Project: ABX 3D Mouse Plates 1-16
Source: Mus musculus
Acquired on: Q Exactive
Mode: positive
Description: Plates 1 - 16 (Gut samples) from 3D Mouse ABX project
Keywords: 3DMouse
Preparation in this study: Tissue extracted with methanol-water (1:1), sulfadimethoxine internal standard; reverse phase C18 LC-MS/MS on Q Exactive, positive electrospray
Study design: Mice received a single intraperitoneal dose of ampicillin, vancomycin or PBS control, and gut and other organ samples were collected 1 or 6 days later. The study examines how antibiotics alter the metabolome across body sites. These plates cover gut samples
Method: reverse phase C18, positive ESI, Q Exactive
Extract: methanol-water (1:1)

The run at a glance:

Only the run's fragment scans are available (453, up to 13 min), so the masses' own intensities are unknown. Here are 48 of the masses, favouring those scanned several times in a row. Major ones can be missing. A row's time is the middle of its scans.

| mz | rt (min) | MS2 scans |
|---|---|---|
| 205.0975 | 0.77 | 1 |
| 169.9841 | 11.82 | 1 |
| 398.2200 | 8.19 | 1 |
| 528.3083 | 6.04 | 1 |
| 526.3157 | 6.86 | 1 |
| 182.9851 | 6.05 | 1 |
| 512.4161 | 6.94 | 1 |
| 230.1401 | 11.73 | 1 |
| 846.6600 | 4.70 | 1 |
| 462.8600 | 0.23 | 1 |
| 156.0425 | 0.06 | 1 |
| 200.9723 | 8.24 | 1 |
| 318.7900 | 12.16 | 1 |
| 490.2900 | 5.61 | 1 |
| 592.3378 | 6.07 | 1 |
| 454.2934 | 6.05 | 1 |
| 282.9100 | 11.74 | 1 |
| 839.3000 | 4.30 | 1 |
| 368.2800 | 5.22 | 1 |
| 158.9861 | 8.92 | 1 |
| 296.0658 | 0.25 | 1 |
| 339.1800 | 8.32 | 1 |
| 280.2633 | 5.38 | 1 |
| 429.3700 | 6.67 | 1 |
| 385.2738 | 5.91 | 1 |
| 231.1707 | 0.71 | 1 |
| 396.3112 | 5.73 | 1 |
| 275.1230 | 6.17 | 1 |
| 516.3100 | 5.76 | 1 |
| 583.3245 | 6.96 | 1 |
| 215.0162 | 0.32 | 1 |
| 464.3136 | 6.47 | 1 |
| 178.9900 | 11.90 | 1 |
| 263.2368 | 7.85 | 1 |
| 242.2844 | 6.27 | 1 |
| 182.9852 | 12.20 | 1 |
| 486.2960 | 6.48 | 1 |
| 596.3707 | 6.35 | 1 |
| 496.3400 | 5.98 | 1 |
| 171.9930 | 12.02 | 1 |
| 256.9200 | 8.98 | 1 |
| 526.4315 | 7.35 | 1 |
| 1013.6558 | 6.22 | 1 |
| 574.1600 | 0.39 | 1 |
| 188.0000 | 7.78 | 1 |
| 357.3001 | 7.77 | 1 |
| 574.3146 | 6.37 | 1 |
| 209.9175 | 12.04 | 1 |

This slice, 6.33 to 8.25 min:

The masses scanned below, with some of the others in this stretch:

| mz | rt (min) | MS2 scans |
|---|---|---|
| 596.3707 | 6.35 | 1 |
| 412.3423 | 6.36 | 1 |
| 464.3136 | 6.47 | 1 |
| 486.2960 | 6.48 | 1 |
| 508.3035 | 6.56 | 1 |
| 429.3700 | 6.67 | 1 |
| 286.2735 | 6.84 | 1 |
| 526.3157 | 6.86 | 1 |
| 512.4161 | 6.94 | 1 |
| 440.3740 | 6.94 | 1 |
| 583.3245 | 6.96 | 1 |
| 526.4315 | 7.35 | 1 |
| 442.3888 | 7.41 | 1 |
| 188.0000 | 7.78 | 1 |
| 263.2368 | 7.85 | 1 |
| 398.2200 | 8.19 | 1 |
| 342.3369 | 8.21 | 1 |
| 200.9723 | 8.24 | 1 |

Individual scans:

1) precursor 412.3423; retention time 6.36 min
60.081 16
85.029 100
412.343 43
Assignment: Composition C24H46NO4+; not identified further. Confidence 0.97. Likely class: Fatty Acyls.
Annotated peaks:
- 60.081: C3H10N+
- 85.029: C4H5O2+
- 412.343: C24H46NO4+ (precursor)

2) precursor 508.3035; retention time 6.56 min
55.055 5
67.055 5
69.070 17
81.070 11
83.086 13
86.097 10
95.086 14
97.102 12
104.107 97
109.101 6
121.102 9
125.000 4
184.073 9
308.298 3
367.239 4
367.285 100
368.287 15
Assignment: Composition C24H47NO8P+; not identified further. Confidence 0.98.
Annotated peaks:
- 55.055: C4H7+
- 67.055: C5H7+
- 69.070: C5H9+
- 81.070: C6H9+
- 83.086: C6H11+
- 86.097: C5H12N+
- 95.086: C7H11+
- 97.102: C7H13+
- 104.107: C5H14NO+
- 109.101: C8H13+
- 121.102: C9H13+
- 125.000: C2H6O4P+
- 184.073: C5H15NO4P+
- 367.239: C21H36O3P+
- 367.285: C22H39O4+

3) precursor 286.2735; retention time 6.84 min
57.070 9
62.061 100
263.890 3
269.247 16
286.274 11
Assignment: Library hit: Pentadecanoyl Ethanolamide; C17H35NO2; [M+H]+; CCCCCCCCCCCCCCC(=O)NCCO. Lipid shorthand: NAE 15:0. The spectrum does not place double bonds or branches. Class: Organic nitrogen compounds / Organonitrogen compounds.
Annotated peaks:
- 57.070: C4H9+
- 62.061: C2H8NO+
- 269.247: C17H33O2+
- 286.274: C17H36NO2+ (precursor)

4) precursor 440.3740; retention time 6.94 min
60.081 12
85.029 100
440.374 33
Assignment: Composition C26H50NO4+; not identified further. Confidence 1.00.
Annotated peaks:
- 60.081: C3H10N+
- 85.029: C4H5O2+
- 440.374: C26H50NO4+ (precursor)

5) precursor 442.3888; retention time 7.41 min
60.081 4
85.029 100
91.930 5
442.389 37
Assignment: Composition C26H52NO4+; not identified further. Confidence 0.94.
Annotated peaks:
- 60.081: C3H10N+
- 85.029: C4H5O2+
- 442.389: C26H52NO4+ (precursor)

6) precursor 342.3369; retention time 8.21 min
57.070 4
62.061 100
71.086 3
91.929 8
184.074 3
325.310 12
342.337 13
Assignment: NAE 19:0, C21H43NO2, [M+H]+; N-acylethanolamine by its class-specific fragments. The spectrum gives chain length, not branching or attachment site.
Annotated peaks:
- 62.061: C2H8NO+
- 325.310: C21H41O2+
- 342.337: C21H44NO2+ (precursor)

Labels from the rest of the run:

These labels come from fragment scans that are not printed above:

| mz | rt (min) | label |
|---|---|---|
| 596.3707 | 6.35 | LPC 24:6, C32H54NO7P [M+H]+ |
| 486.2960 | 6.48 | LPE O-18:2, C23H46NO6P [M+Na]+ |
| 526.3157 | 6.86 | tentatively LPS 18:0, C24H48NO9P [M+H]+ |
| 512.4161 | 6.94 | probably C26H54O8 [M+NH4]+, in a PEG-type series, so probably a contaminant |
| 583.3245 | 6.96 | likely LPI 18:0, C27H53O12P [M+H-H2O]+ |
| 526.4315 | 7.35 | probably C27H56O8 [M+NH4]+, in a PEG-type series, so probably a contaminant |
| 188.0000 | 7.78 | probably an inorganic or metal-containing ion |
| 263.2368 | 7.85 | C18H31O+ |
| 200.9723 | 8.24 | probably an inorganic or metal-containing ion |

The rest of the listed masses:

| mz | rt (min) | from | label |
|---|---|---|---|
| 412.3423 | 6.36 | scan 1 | C24H46NO4+ |
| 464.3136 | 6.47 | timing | probably [M+H]+ of the molecule that gives 486.2960 (LPE O-18:2) |
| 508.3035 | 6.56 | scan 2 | C24H47NO8P+ |
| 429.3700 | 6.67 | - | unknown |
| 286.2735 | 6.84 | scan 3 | putatively Pentadecanoyl Ethanolamide or an isomer, C17H35NO2 [M+H]+ |
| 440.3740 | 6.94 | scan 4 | C26H50NO4+ |
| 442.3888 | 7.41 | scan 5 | C26H52NO4+ |
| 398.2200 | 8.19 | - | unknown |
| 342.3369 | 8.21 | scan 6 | NAE 19:0, C21H43NO2 [M+H]+ |

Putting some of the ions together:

- At 6.48 min, 2 masses probably come from one molecule, LPE O-18:2 (C23H46NO6P): 486.2960 [M+Na]+ and 464.3136 [M+H]+.